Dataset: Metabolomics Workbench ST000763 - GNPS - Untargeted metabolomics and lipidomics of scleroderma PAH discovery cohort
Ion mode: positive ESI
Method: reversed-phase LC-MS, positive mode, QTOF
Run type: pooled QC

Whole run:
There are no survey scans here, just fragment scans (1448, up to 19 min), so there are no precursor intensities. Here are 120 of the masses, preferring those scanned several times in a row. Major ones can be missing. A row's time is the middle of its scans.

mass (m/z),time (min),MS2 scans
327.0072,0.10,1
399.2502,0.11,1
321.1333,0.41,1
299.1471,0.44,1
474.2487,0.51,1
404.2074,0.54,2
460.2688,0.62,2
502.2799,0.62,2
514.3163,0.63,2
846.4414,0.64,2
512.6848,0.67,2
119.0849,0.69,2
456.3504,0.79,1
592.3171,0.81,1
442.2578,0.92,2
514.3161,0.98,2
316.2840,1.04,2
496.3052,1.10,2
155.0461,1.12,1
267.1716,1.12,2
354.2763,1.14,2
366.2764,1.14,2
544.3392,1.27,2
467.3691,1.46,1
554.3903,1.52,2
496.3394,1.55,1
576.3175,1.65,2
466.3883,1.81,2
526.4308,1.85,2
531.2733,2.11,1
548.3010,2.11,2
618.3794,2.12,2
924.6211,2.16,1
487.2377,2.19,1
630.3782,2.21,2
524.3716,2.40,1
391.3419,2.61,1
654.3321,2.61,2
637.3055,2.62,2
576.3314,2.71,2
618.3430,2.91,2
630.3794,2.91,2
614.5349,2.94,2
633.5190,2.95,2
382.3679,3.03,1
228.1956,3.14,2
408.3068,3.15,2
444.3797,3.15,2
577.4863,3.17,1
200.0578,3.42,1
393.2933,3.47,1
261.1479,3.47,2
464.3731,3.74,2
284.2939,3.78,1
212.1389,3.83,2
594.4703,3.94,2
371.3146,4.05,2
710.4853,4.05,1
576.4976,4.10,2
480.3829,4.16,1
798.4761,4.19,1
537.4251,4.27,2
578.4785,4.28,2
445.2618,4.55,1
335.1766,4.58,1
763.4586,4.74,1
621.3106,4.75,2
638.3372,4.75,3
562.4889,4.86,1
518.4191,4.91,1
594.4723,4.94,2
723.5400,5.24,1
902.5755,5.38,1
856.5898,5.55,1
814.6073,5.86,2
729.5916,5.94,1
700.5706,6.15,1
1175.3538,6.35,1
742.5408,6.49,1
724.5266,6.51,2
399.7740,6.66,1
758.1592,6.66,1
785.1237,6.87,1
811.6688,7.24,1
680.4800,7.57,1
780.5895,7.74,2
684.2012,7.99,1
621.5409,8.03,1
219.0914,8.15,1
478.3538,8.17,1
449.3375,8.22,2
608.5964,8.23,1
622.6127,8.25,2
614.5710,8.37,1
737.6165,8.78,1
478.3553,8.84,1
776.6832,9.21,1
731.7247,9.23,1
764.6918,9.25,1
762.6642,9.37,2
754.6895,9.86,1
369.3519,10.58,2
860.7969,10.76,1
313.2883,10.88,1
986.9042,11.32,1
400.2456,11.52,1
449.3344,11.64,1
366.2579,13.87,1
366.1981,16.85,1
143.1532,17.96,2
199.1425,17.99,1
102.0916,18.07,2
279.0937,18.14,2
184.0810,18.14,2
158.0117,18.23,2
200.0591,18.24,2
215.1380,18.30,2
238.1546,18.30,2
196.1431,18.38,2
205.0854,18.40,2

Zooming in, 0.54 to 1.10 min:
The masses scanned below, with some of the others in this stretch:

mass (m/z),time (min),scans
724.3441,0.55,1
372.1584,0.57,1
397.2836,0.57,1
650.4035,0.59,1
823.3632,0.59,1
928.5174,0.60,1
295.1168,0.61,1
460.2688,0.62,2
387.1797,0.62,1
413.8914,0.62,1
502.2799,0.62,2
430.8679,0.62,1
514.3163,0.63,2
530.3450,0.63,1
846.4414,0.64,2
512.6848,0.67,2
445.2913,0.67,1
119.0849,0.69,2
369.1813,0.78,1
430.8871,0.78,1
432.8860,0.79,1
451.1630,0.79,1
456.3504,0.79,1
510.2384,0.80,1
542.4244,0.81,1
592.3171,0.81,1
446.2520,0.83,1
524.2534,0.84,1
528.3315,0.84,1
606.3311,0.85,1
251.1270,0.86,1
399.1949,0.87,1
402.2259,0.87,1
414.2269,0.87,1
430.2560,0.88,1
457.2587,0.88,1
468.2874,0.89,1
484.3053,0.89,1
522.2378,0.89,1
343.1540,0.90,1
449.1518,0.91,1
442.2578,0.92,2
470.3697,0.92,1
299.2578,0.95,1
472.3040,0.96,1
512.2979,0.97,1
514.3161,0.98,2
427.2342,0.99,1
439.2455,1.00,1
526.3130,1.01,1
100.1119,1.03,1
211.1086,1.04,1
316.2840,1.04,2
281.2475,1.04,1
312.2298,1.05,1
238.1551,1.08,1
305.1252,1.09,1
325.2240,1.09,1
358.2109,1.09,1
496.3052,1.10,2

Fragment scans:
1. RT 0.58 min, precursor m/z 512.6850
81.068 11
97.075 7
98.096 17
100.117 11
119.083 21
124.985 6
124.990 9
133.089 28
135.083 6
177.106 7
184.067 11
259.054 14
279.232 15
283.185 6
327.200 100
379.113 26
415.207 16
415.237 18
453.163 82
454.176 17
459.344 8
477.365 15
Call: By mass alone: 98.096 C6H12N+, 97.075 C5H9N2+.

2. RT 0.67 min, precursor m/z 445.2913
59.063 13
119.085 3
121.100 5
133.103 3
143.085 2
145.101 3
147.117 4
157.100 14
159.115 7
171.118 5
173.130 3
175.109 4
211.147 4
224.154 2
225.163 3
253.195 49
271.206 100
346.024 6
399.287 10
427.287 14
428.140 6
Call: Neutral losses: CH2O2 to 399.287. Ranked ion formulas (unconfirmed): C22H41N2O7+, score 0.50. The first would be C22H40N2O7 as [M+H]+. Assuming C22H41N2O7+: peaks explained: 399.287 C21H39N2O5+, 271.206 C19H27O+, 253.195 C19H25+, 171.118 C13H15+, 157.100 C12H13+, 147.117 C11H15+, 121.100 C9H13+.

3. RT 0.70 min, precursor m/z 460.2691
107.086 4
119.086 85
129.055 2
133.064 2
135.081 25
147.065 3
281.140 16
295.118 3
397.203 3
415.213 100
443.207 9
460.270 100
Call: Tentative composition C26H38NO6+.
Peak formulas, by exact mass: 119.086 = C9H11+; 135.081 = C9H11O+; 281.140 = C15H21O5+; 415.213 = C24H31O6+ loss of C2H7N; 460.270 = C26H38NO6+ (precursor)

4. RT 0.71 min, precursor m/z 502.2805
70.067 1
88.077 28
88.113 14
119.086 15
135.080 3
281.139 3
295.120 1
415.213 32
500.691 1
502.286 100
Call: Ranked ion formulas (unconfirmed): C28H40NO7+, score 0.54. Assuming C28H40NO7+: fragment formulas: 415.213 C24H31O6+, 281.139 C15H21O5+, 135.080 C9H11O+, 119.086 C9H11+, 88.113 C5H14N+, 88.077 C4H10NO+.

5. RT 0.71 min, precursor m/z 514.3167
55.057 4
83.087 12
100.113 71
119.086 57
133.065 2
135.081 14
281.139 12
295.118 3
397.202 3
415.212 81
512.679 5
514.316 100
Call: By mass alone: 119.086 C9H11+, 100.113 C6H14N+. Ranked ion formulas (unconfirmed): C30H44NO6+, score 0.43.

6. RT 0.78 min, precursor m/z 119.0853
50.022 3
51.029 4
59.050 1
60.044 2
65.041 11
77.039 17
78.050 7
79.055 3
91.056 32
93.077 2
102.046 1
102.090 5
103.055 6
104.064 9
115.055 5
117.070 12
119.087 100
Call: Tentative composition C9H11+. May be an in-source fragment.

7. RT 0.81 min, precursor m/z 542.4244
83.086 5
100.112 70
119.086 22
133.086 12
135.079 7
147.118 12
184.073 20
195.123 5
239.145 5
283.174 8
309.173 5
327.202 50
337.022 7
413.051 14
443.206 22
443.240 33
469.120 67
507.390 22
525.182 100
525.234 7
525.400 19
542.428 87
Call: Neutral losses: NH3 to 525.400. By mass alone: 133.086 C6H13O3+, 119.086 C9H11+, 100.112 C6H14N+, 83.086 C6H11+.

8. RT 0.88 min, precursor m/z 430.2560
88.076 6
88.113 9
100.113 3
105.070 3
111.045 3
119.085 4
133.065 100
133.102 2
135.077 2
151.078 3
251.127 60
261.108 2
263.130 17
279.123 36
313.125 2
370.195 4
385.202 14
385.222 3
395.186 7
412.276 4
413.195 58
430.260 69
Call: By mass alone: 88.113 C5H14N+, 88.076 C4H10NO+.

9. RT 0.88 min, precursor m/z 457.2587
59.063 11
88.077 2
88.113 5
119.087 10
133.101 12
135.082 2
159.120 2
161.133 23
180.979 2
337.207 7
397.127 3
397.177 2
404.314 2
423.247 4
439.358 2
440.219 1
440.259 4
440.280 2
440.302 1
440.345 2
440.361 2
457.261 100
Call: By mass alone: 161.133 C12H17+, 133.101 C10H13+, 88.113 C5H14N+.

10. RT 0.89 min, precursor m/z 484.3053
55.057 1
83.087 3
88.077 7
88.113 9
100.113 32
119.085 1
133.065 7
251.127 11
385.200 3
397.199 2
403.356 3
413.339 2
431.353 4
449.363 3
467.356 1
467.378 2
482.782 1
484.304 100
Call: By mass alone: 100.113 C6H14N+, 88.113 C5H14N+. Ranked ion formulas (unconfirmed): C29H42NO5+, score 0.32.

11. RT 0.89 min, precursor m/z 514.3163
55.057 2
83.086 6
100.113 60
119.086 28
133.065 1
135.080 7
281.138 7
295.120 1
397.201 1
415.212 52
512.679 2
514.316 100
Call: By mass alone: 119.086 C9H11+, 100.113 C6H14N+, 83.086 C6H11+. Ranked ion formulas (unconfirmed): C30H44NO6+, score 0.46.

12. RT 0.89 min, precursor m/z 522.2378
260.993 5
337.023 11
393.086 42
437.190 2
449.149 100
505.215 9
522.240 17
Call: Ranked ion formulas (unconfirmed): C32H32N3O4+, score 0.43.

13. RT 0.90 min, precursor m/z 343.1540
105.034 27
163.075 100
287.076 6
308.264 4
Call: Tentatively Di(propylene glycol) dibenzoate, CC(COCC(C)OC(=O)c1ccccc1)OC(=O)c1ccccc1 (C20H22O5, [M+H]+). Class: Benzene and substituted derivatives.
Possible structures for C20H22O5 [M+H]+ (probability): Di(propylene glycol) dibenzoate, CC(COCC(C)OC(=O)c1ccccc1)OC(=O)c1ccccc1 (61%); 3-(3-benzoyloxypropoxy)propyl benzoate, O=C(OCCCOCCCOC(=O)c1ccccc1)c1ccccc1 (13%); 2-(2-benzoyloxypropoxy)propyl benzoate, CC(COC(=O)c1ccccc1)OCC(C)OC(=O)c1ccccc1 (10%); 2-(1-benzoyloxypropan-2-yloxy)propyl benzoate, CC(COC(=O)c1ccccc1)OC(C)COC(=O)c1ccccc1 (6%); 1-(1-benzoyloxypropoxy)propyl benzoate, CCC(OC(=O)c1ccccc1)OC(CC)OC(=O)c1ccccc1 (4%); not listed (6%)
Peak formulas, by exact mass: 105.034 = C7H5O+; 163.075 = C10H11O2+

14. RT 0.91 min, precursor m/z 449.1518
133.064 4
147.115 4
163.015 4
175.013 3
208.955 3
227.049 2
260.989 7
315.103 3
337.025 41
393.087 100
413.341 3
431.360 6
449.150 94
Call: Tentative composition C19H31O8P2+. A better scan would help confirm this.
Possible structures for C19H30O8P2 [M+H]+ (probability): CC(C)(C)c1ccc(OP2(=O)OCC3(COP(=O)(O)OC3)CO2)c(C(C)(C)C)c1 (28%); not listed (72%)
Peak formulas, by exact mass: 337.025 = C11H15O8P2+; 393.087 = C15H23O8P2+ loss of C4H8; 449.150 = C19H31O8P2+ (precursor)

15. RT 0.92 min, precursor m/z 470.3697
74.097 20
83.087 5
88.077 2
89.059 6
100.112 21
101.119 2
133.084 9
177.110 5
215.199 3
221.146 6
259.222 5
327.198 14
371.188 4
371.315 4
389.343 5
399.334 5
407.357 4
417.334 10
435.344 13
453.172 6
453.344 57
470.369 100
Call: Tentative composition C23H52NO8+.
Peak formulas, by exact mass: 83.087 = C6H11+; 89.059 = C4H9O2+; 215.199 = C13H27O2+; 371.315 = C22H43O4+; 453.344 = C23H49O8+ loss of NH3; 470.369 = C23H52NO8+ (precursor)

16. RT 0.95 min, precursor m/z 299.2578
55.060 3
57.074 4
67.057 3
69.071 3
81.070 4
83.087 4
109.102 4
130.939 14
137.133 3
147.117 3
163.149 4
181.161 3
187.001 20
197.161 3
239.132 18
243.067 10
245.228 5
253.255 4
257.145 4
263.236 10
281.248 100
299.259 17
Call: Composition C18H35O3+; not identified further. A better scan would help confirm this.
Possible structures for C18H34O3 [M+H]+ (probability): FA 18:1+1O, CCCCCCCCC1OC1CCCCCCCC(=O)O (25%); 10-Oxooctadecanoic acid, CCCCCCCCC(=O)CCCCCCCCC(=O)O (16%); 4-Oxooctadecanoic acid, CCCCCCCCCCCCCCC(=O)CCC(=O)O (3%); not listed (56%)
Peak formulas, by exact mass: 109.102 = C8H13+; 263.236 = C18H31O+ loss of 2 H2O; 281.248 = C18H33O2+ loss of H2O; 299.259 = C18H35O3+ (precursor)

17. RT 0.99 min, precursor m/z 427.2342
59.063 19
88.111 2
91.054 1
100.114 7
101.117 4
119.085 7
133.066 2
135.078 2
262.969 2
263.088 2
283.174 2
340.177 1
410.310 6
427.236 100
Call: By mass alone: 119.085 C9H11+, 88.111 C5H14N+.

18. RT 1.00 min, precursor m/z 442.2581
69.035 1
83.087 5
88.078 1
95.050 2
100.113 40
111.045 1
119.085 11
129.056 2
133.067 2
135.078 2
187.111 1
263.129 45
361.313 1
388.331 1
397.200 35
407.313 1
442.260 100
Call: Neutral losses: C2H7N to 397.200. By mass alone: 119.085 C9H11+, 100.113 C6H14N+.

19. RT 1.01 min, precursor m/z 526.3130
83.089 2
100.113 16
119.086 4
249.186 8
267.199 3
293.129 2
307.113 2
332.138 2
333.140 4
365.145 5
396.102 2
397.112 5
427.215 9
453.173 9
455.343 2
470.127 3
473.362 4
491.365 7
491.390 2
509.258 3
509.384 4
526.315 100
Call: By mass alone: 119.086 C9H11+.

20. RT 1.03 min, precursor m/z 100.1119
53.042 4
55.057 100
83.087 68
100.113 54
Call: Composition C6H14N+; not identified further.

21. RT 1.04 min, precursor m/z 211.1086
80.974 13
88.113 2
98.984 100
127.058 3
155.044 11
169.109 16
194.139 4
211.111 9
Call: Ion C8H20O4P+, likely [M+H]+ of C8H19O4P; structure open. Class: Organic phosphoric acids and derivatives. A better scan would help confirm this.
Possible structures for C8H19O4P [M+H]+ (probability): Di-n-butyl phosphate, CCCCOP(=O)(O)OCCCC (12%); not listed (88%)
Peak formulas, by exact mass: 80.974 = H2O3P+; 98.984 = H4O4P+; 211.111 = C8H20O4P+ (precursor)

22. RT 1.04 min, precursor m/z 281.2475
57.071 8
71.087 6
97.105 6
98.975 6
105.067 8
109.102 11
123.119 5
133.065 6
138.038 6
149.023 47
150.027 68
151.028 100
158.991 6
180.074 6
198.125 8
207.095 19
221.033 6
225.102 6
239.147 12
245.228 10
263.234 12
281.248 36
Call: Tentative composition C18H33O2+. A better scan would help confirm this. Much of the strong signal is not assigned to this ion.

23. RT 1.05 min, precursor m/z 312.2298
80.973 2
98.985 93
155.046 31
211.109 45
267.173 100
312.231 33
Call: Ion C14H35NO4P+, likely [M+NH4]+ of C14H31O4P; structure open. Class: Organic phosphoric acids and derivatives.
Possible structures for C14H31O4P [M+NH4]+ (probability): dibutyl hexyl phosphate, CCCCCCOP(=O)(OCCCC)OCCCC (11%); butyl ethyl octyl phosphate, CCCCCCCCOP(=O)(OCC)OCCCC (4%); not listed (85%)
Peak formulas, by exact mass: 98.985 = H4O4P+; 155.046 = C4H12O4P+; 211.109 = C8H20O4P+; 267.173 = C12H28O4P+ loss of C2H7N; 312.231 = C14H35NO4P+ (precursor)

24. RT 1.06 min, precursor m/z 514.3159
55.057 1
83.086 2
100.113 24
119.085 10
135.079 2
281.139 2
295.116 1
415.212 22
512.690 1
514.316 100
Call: By mass alone: 119.085 C9H11+, 100.113 C6H14N+, 83.086 C6H11+. Ranked ion formulas (unconfirmed): C30H44NO6+, score 0.50.

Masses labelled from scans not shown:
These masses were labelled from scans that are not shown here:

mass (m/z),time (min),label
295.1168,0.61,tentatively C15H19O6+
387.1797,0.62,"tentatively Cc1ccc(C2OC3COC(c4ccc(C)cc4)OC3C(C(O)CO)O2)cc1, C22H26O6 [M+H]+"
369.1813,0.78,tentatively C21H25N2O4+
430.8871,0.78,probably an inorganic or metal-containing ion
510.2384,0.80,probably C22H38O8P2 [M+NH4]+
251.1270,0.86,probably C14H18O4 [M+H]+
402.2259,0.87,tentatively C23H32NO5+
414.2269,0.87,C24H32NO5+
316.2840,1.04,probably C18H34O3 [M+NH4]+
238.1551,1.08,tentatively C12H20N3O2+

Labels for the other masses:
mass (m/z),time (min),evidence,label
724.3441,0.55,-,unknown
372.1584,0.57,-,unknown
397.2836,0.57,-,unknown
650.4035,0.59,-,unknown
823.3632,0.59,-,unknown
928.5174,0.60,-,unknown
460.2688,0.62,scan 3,tentatively C26H38NO6+
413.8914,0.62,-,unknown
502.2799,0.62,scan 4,unknown
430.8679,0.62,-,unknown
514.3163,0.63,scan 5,unknown
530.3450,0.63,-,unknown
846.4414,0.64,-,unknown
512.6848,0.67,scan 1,unknown
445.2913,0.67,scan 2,unknown
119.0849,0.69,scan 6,tentatively C9H11+
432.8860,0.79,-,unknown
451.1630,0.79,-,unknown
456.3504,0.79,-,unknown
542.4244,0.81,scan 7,unknown
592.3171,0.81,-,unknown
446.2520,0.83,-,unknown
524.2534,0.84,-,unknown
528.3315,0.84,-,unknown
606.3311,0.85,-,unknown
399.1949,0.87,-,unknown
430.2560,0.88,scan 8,unknown
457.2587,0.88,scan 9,unknown
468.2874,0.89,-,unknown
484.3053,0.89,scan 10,unknown
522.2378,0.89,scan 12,unknown
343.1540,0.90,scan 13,"tentatively Di(propylene glycol) dibenzoate, C20H22O5 [M+H]+, usually a lab contaminant"
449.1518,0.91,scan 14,tentatively C19H31O8P2+
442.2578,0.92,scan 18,unknown
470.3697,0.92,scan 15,tentatively C23H52NO8+
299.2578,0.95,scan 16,probably C18H35O3+
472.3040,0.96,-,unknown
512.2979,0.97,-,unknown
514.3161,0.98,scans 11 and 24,unknown
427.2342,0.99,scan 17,unknown
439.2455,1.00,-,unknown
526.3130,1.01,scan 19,unknown
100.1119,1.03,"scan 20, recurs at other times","probably C6H14N+ (perhaps background, or a peak's tail)"
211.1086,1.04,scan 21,probably C8H19O4P [M+H]+
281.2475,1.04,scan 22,tentatively C18H33O2+ (the spectrum may be mixed)
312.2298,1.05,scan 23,probably C14H31O4P [M+NH4]+
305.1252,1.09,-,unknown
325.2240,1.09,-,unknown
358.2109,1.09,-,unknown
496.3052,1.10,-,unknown